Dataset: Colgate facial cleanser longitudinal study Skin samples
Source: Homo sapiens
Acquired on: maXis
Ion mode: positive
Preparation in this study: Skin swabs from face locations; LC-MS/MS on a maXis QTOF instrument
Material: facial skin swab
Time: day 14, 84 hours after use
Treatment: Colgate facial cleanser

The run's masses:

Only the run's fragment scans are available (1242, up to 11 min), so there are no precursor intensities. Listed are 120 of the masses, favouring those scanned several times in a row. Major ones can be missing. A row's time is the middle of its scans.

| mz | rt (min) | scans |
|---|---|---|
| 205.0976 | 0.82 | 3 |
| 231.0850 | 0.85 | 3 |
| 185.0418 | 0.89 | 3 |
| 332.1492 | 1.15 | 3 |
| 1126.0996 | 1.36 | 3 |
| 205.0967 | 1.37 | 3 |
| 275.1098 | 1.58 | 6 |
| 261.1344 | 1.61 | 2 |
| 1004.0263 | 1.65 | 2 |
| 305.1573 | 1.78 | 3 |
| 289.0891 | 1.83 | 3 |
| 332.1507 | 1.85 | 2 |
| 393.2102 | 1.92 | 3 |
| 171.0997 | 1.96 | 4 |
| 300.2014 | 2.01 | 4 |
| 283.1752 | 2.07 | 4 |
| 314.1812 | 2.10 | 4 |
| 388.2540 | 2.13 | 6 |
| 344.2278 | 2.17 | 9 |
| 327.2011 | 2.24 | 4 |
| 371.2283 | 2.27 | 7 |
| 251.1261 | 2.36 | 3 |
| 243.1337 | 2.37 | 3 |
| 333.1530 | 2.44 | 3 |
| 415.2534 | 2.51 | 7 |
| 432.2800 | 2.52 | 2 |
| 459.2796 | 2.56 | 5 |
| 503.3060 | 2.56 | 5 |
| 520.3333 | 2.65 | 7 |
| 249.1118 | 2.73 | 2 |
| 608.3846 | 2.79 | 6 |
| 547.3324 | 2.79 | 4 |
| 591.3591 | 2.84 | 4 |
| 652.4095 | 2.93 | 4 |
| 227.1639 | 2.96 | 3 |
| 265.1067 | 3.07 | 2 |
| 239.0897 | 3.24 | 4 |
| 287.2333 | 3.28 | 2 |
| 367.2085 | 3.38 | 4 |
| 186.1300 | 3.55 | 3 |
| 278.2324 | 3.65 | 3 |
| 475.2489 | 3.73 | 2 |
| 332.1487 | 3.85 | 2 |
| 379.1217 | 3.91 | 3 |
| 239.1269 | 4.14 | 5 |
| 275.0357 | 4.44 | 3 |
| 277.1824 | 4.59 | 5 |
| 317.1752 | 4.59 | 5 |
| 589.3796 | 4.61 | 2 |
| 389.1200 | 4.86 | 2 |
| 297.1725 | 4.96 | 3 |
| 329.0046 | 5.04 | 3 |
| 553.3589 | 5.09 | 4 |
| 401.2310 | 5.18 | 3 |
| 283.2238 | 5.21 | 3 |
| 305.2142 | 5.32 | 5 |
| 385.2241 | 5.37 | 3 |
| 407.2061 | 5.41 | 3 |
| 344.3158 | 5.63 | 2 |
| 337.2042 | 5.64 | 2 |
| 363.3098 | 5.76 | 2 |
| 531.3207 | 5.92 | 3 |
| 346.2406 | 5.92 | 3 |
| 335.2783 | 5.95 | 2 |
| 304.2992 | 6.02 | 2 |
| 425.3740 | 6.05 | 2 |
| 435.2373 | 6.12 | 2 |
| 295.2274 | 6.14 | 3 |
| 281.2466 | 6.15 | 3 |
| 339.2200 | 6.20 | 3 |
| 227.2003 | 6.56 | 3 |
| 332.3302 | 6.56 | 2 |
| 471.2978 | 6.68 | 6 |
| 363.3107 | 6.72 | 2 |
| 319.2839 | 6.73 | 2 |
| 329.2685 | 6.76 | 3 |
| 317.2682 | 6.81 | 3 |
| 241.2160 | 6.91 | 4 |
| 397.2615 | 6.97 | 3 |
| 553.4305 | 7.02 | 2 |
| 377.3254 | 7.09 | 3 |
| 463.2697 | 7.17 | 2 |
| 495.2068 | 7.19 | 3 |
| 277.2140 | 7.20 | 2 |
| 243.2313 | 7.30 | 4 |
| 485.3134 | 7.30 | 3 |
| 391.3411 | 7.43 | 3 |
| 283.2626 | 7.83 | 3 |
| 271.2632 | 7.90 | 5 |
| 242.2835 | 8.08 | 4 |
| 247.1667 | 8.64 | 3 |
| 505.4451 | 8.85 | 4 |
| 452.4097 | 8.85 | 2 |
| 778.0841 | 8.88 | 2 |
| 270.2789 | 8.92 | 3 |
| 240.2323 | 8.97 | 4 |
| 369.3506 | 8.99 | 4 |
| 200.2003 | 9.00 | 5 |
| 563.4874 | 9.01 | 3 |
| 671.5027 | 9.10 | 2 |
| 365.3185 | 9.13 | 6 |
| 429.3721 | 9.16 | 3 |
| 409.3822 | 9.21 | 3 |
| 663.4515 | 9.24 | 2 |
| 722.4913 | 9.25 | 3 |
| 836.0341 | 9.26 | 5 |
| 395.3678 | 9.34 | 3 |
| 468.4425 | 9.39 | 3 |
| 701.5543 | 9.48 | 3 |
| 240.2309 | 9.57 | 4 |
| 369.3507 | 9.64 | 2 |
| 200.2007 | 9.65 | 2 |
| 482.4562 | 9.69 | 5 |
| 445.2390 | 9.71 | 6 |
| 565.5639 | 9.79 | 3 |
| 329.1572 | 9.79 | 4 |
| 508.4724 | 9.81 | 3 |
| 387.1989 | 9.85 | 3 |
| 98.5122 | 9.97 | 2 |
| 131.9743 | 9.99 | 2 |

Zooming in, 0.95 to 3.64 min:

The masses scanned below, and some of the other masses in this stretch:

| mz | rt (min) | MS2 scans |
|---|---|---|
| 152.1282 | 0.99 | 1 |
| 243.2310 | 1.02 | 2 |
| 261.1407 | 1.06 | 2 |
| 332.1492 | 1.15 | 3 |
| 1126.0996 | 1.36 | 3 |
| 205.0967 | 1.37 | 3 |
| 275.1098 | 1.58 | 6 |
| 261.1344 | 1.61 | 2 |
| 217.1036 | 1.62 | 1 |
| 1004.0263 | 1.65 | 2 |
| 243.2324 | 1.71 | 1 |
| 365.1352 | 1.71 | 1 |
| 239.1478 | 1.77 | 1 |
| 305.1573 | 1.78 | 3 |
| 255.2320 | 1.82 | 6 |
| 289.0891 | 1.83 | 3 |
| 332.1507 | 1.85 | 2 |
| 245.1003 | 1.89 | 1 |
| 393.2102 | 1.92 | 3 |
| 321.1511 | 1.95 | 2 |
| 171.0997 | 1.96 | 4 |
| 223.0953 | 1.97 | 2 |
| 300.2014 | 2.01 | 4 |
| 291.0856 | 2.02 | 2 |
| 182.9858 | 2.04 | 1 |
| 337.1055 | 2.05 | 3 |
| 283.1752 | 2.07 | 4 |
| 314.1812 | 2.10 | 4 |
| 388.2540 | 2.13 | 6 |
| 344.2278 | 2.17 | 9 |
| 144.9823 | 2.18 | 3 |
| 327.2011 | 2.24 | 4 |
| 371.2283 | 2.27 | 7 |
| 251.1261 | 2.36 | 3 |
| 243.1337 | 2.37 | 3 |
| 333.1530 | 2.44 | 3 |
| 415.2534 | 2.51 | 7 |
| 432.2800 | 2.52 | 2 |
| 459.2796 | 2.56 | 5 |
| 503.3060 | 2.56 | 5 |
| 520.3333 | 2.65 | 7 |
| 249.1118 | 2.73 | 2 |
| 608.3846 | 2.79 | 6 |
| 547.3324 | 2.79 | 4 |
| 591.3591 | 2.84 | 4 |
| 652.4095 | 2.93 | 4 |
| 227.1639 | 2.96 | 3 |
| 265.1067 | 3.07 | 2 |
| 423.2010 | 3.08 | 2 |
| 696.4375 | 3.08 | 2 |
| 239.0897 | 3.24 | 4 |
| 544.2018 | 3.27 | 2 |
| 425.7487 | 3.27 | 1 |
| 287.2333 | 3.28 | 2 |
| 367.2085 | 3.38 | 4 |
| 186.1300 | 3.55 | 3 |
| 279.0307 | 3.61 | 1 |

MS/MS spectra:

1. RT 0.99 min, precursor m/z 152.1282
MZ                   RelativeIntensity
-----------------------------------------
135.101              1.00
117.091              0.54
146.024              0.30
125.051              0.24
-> Ion formula C6H18NO3+; adduct and structure open.
Peaks: m/z 135.101 C6H15O3+ (NH3 lost); m/z 117.091 C6H13O2+ (H2O + NH3 lost)

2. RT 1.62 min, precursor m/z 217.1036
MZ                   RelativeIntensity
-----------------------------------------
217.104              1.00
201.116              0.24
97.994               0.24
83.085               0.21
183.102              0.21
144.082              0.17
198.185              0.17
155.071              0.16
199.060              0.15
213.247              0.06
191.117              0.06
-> Unknown.

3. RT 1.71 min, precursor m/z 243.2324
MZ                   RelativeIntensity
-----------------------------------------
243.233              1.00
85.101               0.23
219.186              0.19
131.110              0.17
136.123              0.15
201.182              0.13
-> Ion C15H31O2+, likely [M+H]+ of C15H30O2; structure open.

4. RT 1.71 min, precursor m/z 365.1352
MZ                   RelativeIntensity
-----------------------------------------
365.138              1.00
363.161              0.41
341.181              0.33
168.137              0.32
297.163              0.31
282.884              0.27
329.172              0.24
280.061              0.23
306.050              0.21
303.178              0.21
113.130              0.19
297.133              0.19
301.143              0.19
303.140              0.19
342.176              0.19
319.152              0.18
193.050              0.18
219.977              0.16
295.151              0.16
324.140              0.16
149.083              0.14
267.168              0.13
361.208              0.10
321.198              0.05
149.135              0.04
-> Tentative composition C20H22NaO5+. Another ion of the same compound would help confirm this. Much of the strong signal is not assigned to this ion.

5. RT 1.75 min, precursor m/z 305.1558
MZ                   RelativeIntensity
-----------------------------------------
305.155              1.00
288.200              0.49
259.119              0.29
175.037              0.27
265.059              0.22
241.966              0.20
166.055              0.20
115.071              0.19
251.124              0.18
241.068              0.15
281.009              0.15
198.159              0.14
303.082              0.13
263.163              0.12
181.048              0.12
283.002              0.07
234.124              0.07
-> Tentative composition C12H26NaO7+. Another ion of the same compound would help confirm this. Much of the strong signal is not assigned to this ion.

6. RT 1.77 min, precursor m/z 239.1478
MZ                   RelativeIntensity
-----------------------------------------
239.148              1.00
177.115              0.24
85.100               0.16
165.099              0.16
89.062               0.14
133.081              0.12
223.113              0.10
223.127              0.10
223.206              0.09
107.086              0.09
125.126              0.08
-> Tentative composition C10H23O6+.

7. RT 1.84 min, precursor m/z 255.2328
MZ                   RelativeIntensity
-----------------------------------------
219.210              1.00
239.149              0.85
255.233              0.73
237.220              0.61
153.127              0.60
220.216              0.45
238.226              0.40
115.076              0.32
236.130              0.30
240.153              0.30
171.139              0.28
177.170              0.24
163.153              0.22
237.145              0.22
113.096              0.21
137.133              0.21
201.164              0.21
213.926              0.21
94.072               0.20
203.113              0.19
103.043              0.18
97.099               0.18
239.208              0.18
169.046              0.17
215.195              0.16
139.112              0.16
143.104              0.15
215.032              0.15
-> Tentative composition C16H31O2+. Much of the strong signal is not assigned to this ion.

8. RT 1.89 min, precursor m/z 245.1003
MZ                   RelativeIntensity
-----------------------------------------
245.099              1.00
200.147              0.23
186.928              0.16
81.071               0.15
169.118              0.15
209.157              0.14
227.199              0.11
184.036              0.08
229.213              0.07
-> Tentative composition C10H14N4NaO2+.

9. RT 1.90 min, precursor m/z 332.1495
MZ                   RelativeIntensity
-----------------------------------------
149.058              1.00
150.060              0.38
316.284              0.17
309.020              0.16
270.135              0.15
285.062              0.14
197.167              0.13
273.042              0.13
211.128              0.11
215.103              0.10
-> Tentative composition C18H22NO5+. Much of the strong signal is not assigned to this ion.

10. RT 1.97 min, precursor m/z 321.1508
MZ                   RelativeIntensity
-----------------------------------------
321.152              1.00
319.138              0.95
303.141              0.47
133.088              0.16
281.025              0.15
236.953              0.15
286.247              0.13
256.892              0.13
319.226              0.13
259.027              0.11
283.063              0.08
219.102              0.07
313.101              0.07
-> Ranked ion formulas (unconfirmed): C18H25O3S+, score 0.16. Precursor loses H2O to 303.141.

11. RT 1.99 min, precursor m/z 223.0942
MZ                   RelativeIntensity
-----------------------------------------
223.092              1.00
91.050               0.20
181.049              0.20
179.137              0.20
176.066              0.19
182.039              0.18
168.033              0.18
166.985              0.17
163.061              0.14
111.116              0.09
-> Tentative composition C10H16NaO4+. A better scan would help confirm this. Much of the strong signal is not assigned to this ion.

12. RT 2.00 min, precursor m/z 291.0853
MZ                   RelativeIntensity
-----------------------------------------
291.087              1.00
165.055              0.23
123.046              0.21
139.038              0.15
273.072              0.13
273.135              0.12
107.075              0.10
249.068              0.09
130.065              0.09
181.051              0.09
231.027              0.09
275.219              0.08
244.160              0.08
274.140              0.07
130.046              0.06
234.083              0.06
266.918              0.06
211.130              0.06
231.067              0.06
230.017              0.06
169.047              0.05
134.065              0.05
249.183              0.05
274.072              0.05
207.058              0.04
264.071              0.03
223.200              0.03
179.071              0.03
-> Ion C15H15O6+, likely [M+H]+ of C15H14O6; structure open.

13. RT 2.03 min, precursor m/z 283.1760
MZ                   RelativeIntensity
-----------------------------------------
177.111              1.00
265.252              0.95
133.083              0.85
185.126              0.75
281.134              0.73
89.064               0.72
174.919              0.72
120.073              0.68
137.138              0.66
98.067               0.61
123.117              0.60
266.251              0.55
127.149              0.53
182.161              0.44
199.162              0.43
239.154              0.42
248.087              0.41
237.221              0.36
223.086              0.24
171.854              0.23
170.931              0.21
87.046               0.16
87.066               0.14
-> Ion formula C12H27O7+; adduct and structure open. A better scan would help confirm this. Much of the strong signal is not assigned to this ion.

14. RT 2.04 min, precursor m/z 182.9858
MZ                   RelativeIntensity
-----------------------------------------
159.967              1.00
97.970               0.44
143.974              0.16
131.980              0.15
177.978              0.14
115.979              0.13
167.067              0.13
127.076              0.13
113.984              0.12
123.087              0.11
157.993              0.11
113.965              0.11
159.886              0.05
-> Likely inorganic or metal-containing ion.

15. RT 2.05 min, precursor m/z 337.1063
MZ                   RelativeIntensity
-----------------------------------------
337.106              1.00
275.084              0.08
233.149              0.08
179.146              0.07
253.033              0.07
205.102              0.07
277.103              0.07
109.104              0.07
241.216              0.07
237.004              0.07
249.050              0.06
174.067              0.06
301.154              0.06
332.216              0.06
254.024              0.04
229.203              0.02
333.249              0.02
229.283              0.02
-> Tentative composition C18H18NaO5+. Another ion of the same compound would help confirm this.

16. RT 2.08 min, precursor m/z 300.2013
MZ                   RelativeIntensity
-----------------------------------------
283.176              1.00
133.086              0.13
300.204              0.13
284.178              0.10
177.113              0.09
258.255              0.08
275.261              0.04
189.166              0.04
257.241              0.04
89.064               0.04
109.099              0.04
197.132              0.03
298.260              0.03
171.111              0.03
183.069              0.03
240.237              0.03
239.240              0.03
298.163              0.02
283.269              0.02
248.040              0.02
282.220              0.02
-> Tentative composition C12H30NO7+. Another ion of the same compound would help confirm this.
Peaks: m/z 300.204 C12H30NO7+ precursor; m/z 283.176 C12H27O7+ (NH3 lost); m/z 133.086 C6H13O3+

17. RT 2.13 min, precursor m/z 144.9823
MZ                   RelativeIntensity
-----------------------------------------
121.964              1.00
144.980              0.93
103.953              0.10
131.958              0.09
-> Likely inorganic or metal-containing ion.

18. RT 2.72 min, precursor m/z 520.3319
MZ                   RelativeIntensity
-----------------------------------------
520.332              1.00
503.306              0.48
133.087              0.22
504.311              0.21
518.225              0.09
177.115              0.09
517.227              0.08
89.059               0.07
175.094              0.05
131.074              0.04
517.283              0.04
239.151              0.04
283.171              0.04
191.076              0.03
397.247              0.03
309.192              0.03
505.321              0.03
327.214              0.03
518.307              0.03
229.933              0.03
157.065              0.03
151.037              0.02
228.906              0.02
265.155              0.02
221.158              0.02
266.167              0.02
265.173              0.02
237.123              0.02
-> [M+NH4]+ of C22H46O12: undecaethylene glycol, OCCOCCOCCOCCOCCOCCOCCOCCOCCOCCOCCO. Likely class: Organooxygen compounds.
Possible structures for C22H46O12 [M+NH4]+ (probability): undecaethylene glycol, OCCOCCOCCOCCOCCOCCOCCOCCOCCOCCOCCO, p=0.98; none of these, p=0.02
Peaks: m/z 520.332 C22H50NO12+ precursor; m/z 503.306 C22H47O12+ (NH3 lost); m/z 283.171 C19H23O2+; m/z 157.065 C11H9O+; m/z 151.037 C8H7O3+; m/z 133.087 C6H13O3+; m/z 89.059 C4H9O2+

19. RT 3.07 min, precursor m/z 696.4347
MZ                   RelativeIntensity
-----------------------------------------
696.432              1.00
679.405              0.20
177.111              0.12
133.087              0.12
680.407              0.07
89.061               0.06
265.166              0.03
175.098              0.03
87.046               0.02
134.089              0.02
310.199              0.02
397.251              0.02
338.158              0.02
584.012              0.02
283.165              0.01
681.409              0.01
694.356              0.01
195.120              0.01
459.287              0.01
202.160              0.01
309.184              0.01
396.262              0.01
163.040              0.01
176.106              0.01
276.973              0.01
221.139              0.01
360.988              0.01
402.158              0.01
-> Ion formula C30H66NO16+; adduct and structure open.
Peaks: m/z 696.432 C30H66NO16+ precursor; m/z 679.405 C30H63O16+ (NH3 lost); m/z 338.158 C17H24NO6+; m/z 309.184 C21H25O2+; m/z 265.166 C12H25O6+; m/z 221.139 C10H21O5+; m/z 202.160 C14H20N+; m/z 177.111 C8H17O4+; m/z 176.106 C11H14NO+; m/z 163.040 C9H7O3+; m/z 133.087 C6H13O3+

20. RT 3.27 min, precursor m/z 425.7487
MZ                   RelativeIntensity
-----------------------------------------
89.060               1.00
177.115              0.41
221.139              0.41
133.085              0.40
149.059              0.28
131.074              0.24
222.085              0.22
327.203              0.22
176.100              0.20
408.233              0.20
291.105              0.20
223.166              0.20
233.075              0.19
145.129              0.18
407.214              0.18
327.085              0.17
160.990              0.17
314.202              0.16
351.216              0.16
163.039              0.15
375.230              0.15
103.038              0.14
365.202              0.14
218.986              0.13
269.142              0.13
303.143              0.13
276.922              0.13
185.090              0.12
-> Fragments with one fitting formula: 103.038 C4H7O3+, 89.060 C4H9O2+. Often a marker: 89.060 (polyethylene glycol unit); isomers are possible.

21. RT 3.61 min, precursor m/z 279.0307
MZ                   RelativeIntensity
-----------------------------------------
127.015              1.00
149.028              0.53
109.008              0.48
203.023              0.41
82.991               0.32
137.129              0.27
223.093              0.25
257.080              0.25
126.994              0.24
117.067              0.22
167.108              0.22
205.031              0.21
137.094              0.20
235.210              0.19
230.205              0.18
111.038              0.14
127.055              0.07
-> Precursor loses C2H2O3 to 205.031.

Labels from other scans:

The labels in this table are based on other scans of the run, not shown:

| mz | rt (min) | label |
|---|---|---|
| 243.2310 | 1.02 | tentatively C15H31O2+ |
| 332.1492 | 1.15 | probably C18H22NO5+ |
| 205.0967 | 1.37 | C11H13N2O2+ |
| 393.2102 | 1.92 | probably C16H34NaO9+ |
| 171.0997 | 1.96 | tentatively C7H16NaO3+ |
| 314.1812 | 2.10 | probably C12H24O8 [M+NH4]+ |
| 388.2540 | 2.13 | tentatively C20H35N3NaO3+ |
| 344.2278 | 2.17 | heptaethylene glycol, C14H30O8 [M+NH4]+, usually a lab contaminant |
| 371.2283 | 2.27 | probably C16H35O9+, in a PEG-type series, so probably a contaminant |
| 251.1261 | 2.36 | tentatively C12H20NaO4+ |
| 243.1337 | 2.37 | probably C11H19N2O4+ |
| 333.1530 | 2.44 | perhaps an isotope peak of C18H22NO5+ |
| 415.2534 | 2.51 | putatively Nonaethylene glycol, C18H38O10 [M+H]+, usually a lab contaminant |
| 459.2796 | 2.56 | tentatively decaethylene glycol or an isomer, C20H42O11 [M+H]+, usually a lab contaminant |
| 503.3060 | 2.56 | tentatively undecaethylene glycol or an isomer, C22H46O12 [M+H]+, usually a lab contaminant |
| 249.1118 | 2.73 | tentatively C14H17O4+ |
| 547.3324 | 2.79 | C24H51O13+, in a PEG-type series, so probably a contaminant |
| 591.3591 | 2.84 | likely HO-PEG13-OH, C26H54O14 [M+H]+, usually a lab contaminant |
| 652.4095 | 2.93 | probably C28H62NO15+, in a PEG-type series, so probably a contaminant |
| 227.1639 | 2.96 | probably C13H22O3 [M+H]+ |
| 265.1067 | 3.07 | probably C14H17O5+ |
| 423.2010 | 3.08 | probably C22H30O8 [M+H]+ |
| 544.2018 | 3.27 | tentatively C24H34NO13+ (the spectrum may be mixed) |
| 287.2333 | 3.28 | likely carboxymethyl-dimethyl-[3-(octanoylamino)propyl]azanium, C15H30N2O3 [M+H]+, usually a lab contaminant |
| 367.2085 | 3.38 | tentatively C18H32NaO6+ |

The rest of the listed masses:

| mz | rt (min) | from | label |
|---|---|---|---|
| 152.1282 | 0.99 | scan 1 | C6H18NO3+ |
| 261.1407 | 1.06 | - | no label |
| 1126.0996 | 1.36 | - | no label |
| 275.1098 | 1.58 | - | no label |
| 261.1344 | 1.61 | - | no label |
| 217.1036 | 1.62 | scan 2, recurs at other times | no label (perhaps background, or a peak's tail) |
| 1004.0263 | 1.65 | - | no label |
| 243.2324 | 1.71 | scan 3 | probably C15H30O2 [M+H]+ |
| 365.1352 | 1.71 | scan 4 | tentatively C20H22NaO5+ (the spectrum may be mixed) |
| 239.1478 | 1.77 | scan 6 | tentatively C10H23O6+, in a PEG-type series, so probably a contaminant |
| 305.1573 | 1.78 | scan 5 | tentatively C12H26NaO7+ (the spectrum may be mixed) |
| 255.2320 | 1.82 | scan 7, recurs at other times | tentatively C16H31O2+ (the spectrum may be mixed) (perhaps background, or a peak's tail) |
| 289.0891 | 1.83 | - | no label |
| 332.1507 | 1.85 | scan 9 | tentatively C18H22NO5+ (the spectrum may be mixed) |
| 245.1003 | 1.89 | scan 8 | tentatively C10H14N4NaO2+ |
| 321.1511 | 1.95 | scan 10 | no label |
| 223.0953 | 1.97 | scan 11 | tentatively C10H16NaO4+ (the spectrum may be mixed) |
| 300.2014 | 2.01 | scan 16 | tentatively C12H30NO7+ |
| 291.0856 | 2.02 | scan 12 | probably C15H14O6 [M+H]+ |
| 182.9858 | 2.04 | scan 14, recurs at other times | probably an inorganic or metal-containing ion (perhaps background, or a peak's tail) |
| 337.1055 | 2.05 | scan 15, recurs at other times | tentatively C18H18NaO5+ (perhaps background, or a peak's tail) |
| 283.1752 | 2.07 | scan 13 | probably C12H27O7+ (the spectrum may be mixed), in a PEG-type series, so probably a contaminant |
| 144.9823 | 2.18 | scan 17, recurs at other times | probably an inorganic or metal-containing ion (perhaps background, or a peak's tail) |
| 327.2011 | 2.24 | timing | probably [M+H]+ of the molecule that gives 344.2278 (heptaethylene glycol), usually a lab contaminant |
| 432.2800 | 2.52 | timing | probably [M+NH4]+ of the molecule that gives 415.2534 (putatively Nonaethylene glycol), usually a lab contaminant |
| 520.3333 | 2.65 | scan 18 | undecaethylene glycol, C22H46O12 [M+NH4]+, usually a lab contaminant |
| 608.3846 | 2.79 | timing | probably [M+NH4]+ of the molecule that gives 591.3591 (likely HO-PEG13-OH), usually a lab contaminant |
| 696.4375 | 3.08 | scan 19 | C30H66NO16+, in a PEG-type series, so probably a contaminant |
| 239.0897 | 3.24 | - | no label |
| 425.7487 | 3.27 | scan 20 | no label |
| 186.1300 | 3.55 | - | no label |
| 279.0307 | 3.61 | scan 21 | no label |

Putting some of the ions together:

- At 2.17 min, 2 masses probably come from one molecule, heptaethylene glycol (C14H30O8), usually a lab contaminant: 344.2278 [M+NH4]+ and 327.2011 [M+H]+.
- At 2.51 min, 2 masses probably come from one molecule, putatively Nonaethylene glycol (C18H38O10), usually a lab contaminant: 415.2534 [M+H]+ and 432.2800 [M+NH4]+.
- At 2.84 min, 2 masses probably come from one molecule, likely HO-PEG13-OH (C26H54O14), usually a lab contaminant: 591.3591 [M+H]+ and 608.3846 [M+NH4]+.